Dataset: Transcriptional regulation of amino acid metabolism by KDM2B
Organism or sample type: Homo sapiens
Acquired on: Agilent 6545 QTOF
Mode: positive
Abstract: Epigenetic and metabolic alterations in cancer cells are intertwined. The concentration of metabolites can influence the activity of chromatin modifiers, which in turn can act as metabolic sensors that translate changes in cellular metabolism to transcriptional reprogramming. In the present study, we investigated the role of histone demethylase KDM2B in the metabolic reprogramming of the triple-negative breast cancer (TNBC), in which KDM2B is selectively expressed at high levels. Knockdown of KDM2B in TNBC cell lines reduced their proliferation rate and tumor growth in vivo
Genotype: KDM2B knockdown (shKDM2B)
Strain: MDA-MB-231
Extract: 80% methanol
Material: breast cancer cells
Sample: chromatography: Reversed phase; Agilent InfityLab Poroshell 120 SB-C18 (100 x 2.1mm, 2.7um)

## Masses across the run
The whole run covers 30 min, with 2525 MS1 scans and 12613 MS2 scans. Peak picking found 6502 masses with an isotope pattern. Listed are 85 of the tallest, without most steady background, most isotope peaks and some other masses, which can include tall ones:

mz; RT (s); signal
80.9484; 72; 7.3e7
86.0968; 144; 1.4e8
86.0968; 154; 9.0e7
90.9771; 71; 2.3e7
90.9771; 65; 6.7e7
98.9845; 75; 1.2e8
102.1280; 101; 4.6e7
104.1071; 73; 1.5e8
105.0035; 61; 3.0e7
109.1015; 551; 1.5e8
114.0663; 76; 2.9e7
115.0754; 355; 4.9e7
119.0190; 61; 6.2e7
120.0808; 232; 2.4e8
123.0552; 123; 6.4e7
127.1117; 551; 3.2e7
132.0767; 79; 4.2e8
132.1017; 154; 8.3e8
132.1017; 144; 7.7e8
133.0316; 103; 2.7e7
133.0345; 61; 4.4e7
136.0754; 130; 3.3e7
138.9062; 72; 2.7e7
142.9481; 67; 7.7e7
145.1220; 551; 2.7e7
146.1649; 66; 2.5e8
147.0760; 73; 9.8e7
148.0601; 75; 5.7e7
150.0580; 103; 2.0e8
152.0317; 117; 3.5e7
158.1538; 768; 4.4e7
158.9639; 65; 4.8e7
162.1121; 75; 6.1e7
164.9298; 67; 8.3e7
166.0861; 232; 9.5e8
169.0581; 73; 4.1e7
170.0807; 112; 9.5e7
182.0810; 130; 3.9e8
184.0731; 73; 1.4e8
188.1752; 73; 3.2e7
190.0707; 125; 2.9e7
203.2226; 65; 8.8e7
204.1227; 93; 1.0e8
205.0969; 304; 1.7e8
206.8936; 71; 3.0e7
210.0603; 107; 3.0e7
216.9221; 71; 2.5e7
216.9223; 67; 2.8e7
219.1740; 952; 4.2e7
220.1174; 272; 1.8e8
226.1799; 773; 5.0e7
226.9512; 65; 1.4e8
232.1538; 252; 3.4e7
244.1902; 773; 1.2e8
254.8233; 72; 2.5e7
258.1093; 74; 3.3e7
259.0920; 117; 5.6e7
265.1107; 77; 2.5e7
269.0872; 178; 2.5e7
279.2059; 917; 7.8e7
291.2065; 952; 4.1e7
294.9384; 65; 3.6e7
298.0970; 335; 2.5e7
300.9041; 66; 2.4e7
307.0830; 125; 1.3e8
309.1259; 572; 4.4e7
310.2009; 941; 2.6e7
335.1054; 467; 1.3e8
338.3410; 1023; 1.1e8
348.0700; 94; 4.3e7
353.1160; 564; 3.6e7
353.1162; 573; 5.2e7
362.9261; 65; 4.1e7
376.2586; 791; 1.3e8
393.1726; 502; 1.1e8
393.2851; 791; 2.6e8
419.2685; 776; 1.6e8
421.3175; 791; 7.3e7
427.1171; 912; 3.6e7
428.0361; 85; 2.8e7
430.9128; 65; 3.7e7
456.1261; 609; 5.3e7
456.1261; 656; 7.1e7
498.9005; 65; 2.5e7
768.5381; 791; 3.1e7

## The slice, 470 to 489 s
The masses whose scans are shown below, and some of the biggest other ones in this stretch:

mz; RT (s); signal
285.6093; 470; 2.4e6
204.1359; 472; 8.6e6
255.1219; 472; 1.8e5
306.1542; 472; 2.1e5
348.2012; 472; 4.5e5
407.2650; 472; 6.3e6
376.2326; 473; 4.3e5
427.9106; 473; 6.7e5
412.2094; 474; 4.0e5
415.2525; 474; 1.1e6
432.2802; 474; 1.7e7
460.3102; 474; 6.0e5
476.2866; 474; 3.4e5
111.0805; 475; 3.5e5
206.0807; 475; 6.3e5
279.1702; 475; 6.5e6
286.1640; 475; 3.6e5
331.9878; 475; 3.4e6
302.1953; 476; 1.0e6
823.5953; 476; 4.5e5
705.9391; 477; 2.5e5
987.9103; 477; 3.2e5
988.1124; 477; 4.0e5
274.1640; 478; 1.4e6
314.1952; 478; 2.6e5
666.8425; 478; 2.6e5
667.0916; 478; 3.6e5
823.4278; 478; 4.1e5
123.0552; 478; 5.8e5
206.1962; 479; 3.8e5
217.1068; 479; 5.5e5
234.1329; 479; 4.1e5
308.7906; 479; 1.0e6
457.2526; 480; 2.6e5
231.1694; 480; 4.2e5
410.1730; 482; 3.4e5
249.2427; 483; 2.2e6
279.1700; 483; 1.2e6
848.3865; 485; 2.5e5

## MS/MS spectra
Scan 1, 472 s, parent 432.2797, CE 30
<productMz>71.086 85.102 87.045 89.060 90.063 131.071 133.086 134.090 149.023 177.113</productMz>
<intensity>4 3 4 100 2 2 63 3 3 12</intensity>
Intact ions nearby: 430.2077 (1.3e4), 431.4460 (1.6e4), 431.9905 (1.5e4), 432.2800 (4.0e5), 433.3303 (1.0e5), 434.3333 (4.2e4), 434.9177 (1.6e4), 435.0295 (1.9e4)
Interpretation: [M+NH4]+ of C18H38O10, probably Nonaethylene glycol, OCCOCCOCCOCCOCCOCCOCCOCCOCCO. Confidence 0.87. Class: Organooxygen compounds.
Fragment ions: m/z 177.113 C8H17O4+; m/z 133.086 C6H13O3+; m/z 89.060 C4H9O2+; m/z 87.045 C4H7O2+
Possible structures for C18H38O10 [M+NH4]+ (probability): Nonaethylene glycol, OCCOCCOCCOCCOCCOCCOCCOCCOCCO, p=0.87; not listed, p=0.13

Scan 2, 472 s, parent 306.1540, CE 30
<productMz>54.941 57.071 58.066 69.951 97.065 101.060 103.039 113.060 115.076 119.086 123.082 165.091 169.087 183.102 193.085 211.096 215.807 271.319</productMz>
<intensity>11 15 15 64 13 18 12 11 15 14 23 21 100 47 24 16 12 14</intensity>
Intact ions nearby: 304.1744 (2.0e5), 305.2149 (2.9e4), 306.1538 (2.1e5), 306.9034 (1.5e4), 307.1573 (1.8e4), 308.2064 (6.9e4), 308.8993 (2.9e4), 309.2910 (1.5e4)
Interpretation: Likely formula C13H20O7 ([M+NH4]+, ion C13H24NO7+). Confidence 0.93.
Fragment ions: m/z 183.102 C10H15O3+; m/z 169.087 C9H13O3+; m/z 165.091 C10H13O2+; m/z 123.082 C8H11O+; m/z 119.086 C9H11+; m/z 115.076 C6H11O2+; m/z 113.060 C6H9O2+; m/z 103.039 C4H7O3+; m/z 101.060 C5H9O2+; m/z 97.065 C6H9O+; m/z 57.071 C4H9+

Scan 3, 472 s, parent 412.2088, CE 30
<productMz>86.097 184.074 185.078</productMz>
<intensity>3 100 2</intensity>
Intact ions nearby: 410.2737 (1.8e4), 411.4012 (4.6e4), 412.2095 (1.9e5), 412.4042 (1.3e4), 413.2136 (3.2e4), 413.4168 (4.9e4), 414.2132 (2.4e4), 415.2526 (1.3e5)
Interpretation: Tentatively the lipid LPC 9:1;O (C17H34NO8P, [M+H]+). Confidence 0.50.
Fragment ions: m/z 184.074 C5H15NO4P+

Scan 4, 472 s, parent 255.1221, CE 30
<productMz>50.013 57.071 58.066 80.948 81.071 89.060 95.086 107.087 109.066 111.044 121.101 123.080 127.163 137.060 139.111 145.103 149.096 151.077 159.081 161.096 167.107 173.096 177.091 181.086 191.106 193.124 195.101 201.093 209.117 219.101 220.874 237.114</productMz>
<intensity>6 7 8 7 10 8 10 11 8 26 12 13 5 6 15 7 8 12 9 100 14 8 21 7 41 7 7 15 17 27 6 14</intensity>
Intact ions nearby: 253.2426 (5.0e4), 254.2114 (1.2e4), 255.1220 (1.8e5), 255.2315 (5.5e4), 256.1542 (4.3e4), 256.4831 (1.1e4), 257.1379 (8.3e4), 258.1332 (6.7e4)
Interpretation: Likely formula C13H18O5 ([M+H]+, ion C13H19O5+). Confidence 0.94.
Fragment ions: m/z 237.114 C13H17O4+; m/z 209.117 C12H17O3+; m/z 201.093 C13H13O2+; m/z 195.101 C11H15O3+; m/z 193.124 C12H17O2+; m/z 181.086 C10H13O3+; m/z 177.091 C11H13O2+; m/z 173.096 C12H13O+; m/z 167.107 C10H15O2+; m/z 161.096 C11H13O+; m/z 159.081 C11H11O+; m/z 151.077 C9H11O2+; m/z 145.103 C11H13+; m/z 137.060 C8H9O2+; m/z 123.080 C8H11O+; m/z 121.101 C9H13+; m/z 111.044 C6H7O2+; m/z 109.066 C7H9O+; m/z 107.087 C8H11+; m/z 95.086 C7H11+; m/z 89.060 C4H9O2+; m/z 81.071 C6H9+; m/z 57.071 C4H9+
Possible structures for C13H18O5 [M+H]+ (probability): CC(=O)C(CC(=O)O)C1=C(O)CC(C)(C)CC1=O, p=0.13; not listed, p=0.87

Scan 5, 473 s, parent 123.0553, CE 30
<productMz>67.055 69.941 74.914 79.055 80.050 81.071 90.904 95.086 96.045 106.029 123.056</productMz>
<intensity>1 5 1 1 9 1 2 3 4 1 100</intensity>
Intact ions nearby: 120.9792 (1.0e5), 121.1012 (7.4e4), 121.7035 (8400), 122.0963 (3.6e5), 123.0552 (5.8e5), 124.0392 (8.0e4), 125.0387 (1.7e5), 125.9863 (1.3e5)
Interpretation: Tentatively Nicotinamide, NC(=O)c1cccnc1 or a related isomer (C6H6N2O, [M+H]+). Confidence 0.61. Class: Pyridines and derivatives.
Fragment ions: m/z 123.056 C6H7N2O+ precursor; m/z 106.029 C6H4NO+; m/z 96.045 C5H6NO+; m/z 80.050 C5H6N+; m/z 67.055 C5H7+
Possible structures for C6H6N2O [M+H]+ (probability): Nicotinamide, NC(=O)c1cccnc1, p=0.32; Isonicotinamide, NC(=O)c1ccncc1, p=0.18; not listed, p=0.50

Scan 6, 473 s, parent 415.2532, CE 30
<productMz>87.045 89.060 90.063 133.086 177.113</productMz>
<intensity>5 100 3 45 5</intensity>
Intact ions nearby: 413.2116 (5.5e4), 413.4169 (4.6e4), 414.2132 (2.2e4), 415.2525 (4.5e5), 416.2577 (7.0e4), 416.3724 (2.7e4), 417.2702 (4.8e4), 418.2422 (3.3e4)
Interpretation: Comes out with scan 1, and the two masses fit one molecule, C18H38O10, as [M+NH4]+ there and [M+H]+ here. Formula C18H38O10, ion [M+H]+. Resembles Nonaethylene glycol (C(CO)OCCOCCOCCOCCOCCOCCOCCOCCO) but not peak for peak; possibly an isomer. Compound class: Organooxygen compounds.
Fragment ions: m/z 177.113 C8H17O4+; m/z 133.086 C6H13O3+; m/z 89.060 C4H9O2+; m/z 87.045 C4H7O2+

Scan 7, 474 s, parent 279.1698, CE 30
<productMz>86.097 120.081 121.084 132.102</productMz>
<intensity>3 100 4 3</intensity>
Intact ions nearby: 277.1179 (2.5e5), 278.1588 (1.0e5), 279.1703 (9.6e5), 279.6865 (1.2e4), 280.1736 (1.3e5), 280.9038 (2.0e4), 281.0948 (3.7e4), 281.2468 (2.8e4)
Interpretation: [M+H]+, C15H22N2O3, CC(C)CC(NC(=O)C(N)Cc1ccccc1)C(=O)O, H-Phe-Leu-OH [level 2] The spectrum does not separate it from Phenylalanylisoleucine (CCC(C)C(NC(=O)C(N)Cc1ccccc1)C(=O)O). Belongs to Organic acids and derivatives / Carboxylic acids and derivatives.
Fragment ions: m/z 132.102 C6H14NO2+; m/z 120.081 C8H10N+; m/z 86.097 C5H12N+

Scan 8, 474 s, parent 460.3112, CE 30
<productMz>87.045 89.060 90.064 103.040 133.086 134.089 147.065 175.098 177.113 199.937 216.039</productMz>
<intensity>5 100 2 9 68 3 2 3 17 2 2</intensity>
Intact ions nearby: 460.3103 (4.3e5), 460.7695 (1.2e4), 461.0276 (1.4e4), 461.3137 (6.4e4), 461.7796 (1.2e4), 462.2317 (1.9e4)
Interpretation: Tentatively PEG-10EO, CCOCCOCCOCCOCCOCCOCCOCCOCCOCCO (C20H42O10, [M+NH4]+). Confidence 0.52. Class: Organooxygen compounds.
Fragment ions: m/z 177.113 C8H17O4+; m/z 133.086 C6H13O3+; m/z 103.040 C4H7O3+; m/z 89.060 C4H9O2+; m/z 87.045 C4H7O2+
Possible structures for C20H42O10 [M+NH4]+ (probability): PEG-10EO, CCOCCOCCOCCOCCOCCOCCOCCOCCOCCO, p=0.52; not listed, p=0.48

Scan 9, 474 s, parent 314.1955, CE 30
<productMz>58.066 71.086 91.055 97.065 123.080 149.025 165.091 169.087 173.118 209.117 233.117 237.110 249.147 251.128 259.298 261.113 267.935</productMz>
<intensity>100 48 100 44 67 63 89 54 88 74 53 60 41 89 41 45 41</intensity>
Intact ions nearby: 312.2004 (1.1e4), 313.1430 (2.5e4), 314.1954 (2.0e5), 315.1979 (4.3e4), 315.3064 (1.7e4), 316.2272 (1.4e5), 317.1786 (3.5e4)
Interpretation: Ion formula probably C16H28NO5+. Confidence 0.61.
Fragment ions: m/z 251.128 C14H19O4+; m/z 209.117 C12H17O3+; m/z 173.118 C9H17O3+; m/z 169.087 C9H13O3+; m/z 165.091 C10H13O2+; m/z 149.025 C8H5O3+; m/z 123.080 C8H11O+; m/z 97.065 C6H9O+; m/z 91.055 C7H7+; m/z 71.086 C5H11+; m/z 58.066 C3H8N+
Possible structures for C16H24O5 [M+NH4]+ (probability): c1cc2cc(c1)COCCOCCOCCOCCOC2, p=0.13; not listed, p=0.87

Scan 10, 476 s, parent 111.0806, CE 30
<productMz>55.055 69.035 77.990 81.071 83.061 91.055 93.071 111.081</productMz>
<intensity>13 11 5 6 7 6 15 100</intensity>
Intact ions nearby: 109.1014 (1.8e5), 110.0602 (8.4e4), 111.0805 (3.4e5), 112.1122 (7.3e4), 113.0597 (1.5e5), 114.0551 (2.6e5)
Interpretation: Likely formula C7H10O ([M+H]+, ion C7H11O+). Confidence 0.74.
Fragment ions: m/z 111.081 C7H11O+ precursor; m/z 93.071 C7H9+; m/z 81.071 C6H9+; m/z 69.035 C4H5O+; m/z 55.055 C4H7+
Possible structures for C7H10O [M+H]+ (probability): 3-methyl-2-cyclohexen-1-one, CC1=CC(=O)CCC1, p=0.49; 3-prop-2-enyl-2,5-dihydrofuran, C=CCC1=CCOC1, p=0.07; 1-(3-methylcyclobuten-1-yl)ethanone, CC(=O)C1=CC(C)C1, p=0.06; not listed, p=0.38

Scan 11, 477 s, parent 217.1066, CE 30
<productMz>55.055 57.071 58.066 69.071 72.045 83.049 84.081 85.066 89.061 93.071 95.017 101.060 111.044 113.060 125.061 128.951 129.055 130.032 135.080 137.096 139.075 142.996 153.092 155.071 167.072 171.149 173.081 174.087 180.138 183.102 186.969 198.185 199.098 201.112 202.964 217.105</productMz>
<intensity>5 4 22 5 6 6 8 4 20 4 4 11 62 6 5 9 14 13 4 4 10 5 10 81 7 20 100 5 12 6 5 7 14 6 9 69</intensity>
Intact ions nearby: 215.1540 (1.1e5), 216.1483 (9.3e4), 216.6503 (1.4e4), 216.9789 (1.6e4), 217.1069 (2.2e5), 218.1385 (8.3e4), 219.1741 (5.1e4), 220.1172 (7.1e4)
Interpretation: Losses from the precursor: H2O to 199.098, CH2O2 + H2O to 153.092. Fragments with one fitting formula: 155.071 C8H11O3+, 153.092 C9H13O2+, 129.055 C6H9O3+, 113.060 C6H9O2+, 111.044 C6H7O2+, 101.060 C5H9O2+, 84.081 C5H10N+, 83.049 C5H7O+, 72.045 C3H6NO+. No formula scored well. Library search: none.

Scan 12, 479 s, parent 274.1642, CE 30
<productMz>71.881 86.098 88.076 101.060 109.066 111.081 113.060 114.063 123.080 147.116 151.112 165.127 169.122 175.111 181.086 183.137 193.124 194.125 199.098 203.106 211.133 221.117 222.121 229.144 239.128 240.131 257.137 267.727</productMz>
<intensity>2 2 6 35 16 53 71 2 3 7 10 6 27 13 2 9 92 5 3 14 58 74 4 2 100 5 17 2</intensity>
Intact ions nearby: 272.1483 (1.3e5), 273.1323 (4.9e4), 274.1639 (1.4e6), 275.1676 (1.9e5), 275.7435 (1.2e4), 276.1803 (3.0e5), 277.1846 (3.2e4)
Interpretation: The ion is C13H24NO5+. Confidence 1.00.
Fragment ions: m/z 239.128 C13H19O4+; m/z 221.117 C13H17O3+; m/z 211.133 C12H19O3+; m/z 193.124 C12H17O2+; m/z 175.111 C12H15O+; m/z 169.122 C10H17O2+; m/z 151.112 C10H15O+; m/z 113.060 C6H9O2+; m/z 111.081 C7H11O+; m/z 109.066 C7H9O+; m/z 101.060 C5H9O2+

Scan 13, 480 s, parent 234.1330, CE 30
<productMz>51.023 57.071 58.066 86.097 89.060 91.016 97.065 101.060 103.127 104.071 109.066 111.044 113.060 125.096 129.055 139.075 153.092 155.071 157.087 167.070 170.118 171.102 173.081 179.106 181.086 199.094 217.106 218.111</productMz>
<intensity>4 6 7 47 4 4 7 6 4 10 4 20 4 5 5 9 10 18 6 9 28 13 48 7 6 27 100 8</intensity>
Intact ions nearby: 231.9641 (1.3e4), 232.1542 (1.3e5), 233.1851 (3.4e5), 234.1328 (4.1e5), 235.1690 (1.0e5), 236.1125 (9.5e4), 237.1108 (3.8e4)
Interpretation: The ion is C10H20NO5+. Confidence 1.00.
Fragment ions: m/z 181.086 C10H13O3+; m/z 173.081 C8H13O4+; m/z 171.102 C9H15O3+; m/z 170.118 C9H16NO2+; m/z 157.087 C8H13O3+; m/z 155.071 C8H11O3+; m/z 153.092 C9H13O2+; m/z 139.075 C8H11O2+; m/z 129.055 C6H9O3+; m/z 125.096 C8H13O+; m/z 113.060 C6H9O2+; m/z 111.044 C6H7O2+; m/z 109.066 C7H9O+; m/z 101.060 C5H9O2+; m/z 97.065 C6H9O+; m/z 89.060 C4H9O2+; m/z 57.071 C4H9+

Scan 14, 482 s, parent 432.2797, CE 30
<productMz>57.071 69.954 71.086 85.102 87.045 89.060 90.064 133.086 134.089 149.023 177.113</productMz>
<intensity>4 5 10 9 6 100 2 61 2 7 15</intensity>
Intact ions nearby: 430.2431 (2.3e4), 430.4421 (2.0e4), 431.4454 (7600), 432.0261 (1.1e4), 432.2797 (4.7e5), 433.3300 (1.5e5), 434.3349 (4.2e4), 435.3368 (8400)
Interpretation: [M+NH4]+ of C18H38O10, probably Nonaethylene glycol, OCCOCCOCCOCCOCCOCCOCCOCCOCCO. Confidence 0.85. Class: Organooxygen compounds.
Fragment ions: m/z 177.113 C8H17O4+; m/z 149.023 C8H5O3+; m/z 133.086 C6H13O3+; m/z 89.060 C4H9O2+; m/z 87.045 C4H7O2+; m/z 85.102 C6H13+; m/z 71.086 C5H11+; m/z 57.071 C4H9+
Possible structures for C18H38O10 [M+NH4]+ (probability): Nonaethylene glycol, OCCOCCOCCOCCOCCOCCOCCOCCOCCO, p=0.85; not listed, p=0.15

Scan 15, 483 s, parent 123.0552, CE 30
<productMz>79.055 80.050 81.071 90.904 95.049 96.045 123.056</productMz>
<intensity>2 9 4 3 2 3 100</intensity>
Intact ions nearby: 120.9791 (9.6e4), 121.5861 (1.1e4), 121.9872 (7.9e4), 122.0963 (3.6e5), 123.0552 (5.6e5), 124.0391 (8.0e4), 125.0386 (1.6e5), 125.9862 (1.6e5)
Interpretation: [M+H]+ of C6H6N2O; probably Nicotinamide, NC(=O)c1cccnc1 or a near isomer. Confidence 0.73. Class: Pyridines and derivatives.
Fragment ions: m/z 123.056 C6H7N2O+ precursor; m/z 96.045 C5H6NO+; m/z 80.050 C5H6N+
Possible structures for C6H6N2O [M+H]+ (probability): Nicotinamide, NC(=O)c1cccnc1, p=0.44; Isonicotinamide, NC(=O)c1ccncc1, p=0.05; not listed, p=0.51

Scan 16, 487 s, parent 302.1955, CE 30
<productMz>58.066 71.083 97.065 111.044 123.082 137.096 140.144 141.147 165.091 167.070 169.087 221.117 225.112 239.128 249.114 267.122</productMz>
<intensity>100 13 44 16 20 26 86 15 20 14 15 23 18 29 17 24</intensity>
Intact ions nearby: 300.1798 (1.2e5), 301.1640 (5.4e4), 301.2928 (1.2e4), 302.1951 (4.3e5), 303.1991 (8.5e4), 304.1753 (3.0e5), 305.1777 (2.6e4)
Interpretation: The ion is C15H28NO5+. Confidence 0.98.
Fragment ions: m/z 239.128 C13H19O4+; m/z 225.112 C12H17O4+; m/z 221.117 C13H17O3+; m/z 169.087 C9H13O3+; m/z 165.091 C10H13O2+; m/z 140.144 C9H18N+; m/z 137.096 C9H13O+; m/z 123.082 C8H11O+; m/z 111.044 C6H7O2+; m/z 97.065 C6H9O+; m/z 58.066 C3H8N+

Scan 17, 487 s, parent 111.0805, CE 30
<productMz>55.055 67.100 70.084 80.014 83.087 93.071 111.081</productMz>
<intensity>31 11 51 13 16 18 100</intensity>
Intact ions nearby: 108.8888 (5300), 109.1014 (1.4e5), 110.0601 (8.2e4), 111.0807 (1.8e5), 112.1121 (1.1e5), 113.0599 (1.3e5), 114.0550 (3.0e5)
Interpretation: The ion is C7H11O+. A better scan would help confirm this.

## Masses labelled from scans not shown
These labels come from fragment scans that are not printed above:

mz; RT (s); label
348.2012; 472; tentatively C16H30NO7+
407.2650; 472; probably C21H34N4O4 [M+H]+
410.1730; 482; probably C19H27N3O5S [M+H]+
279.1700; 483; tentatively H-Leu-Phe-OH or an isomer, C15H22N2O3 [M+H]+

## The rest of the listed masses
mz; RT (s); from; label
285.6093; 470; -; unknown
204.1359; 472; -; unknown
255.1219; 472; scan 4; probably C13H18O5 [M+H]+
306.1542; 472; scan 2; probably C13H20O7 [M+NH4]+
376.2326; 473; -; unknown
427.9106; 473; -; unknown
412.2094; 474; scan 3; tentatively LPC 9:1;O, C17H34NO8P [M+H]+
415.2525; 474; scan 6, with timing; probably [M+H]+ of the molecule that gives 432.2802 (likely Nonaethylene glycol), usually a lab contaminant
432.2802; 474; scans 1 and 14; likely Nonaethylene glycol, C18H38O10 [M+NH4]+, usually a lab contaminant
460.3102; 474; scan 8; tentatively PEG-10EO, C20H42O10 [M+NH4]+, usually a lab contaminant
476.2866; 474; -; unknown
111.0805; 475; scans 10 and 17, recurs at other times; probably C7H10O [M+H]+ (perhaps background, or a peak's tail)
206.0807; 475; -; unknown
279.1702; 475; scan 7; putatively H-Phe-Leu-OH or an isomer, C15H22N2O3 [M+H]+
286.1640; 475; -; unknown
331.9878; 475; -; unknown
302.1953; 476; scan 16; C15H28NO5+
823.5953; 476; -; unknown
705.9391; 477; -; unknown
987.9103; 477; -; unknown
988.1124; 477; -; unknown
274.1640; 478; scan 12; C13H24NO5+
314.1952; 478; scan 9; tentatively C16H28NO5+
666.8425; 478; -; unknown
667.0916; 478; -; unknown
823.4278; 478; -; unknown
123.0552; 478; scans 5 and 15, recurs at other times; likely Nicotinamide or an isomer, C6H6N2O [M+H]+ (perhaps background, or a peak's tail)
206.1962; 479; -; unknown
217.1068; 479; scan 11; unknown
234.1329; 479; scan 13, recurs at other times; C10H20NO5+ (perhaps background, or a peak's tail)
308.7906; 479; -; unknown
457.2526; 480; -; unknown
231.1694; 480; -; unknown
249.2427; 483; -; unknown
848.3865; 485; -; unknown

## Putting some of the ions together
- At 474 s, 2 masses probably come from one molecule, likely Nonaethylene glycol (C18H38O10), usually a lab contaminant: 432.2802 [M+NH4]+ and 415.2525 [M+H]+.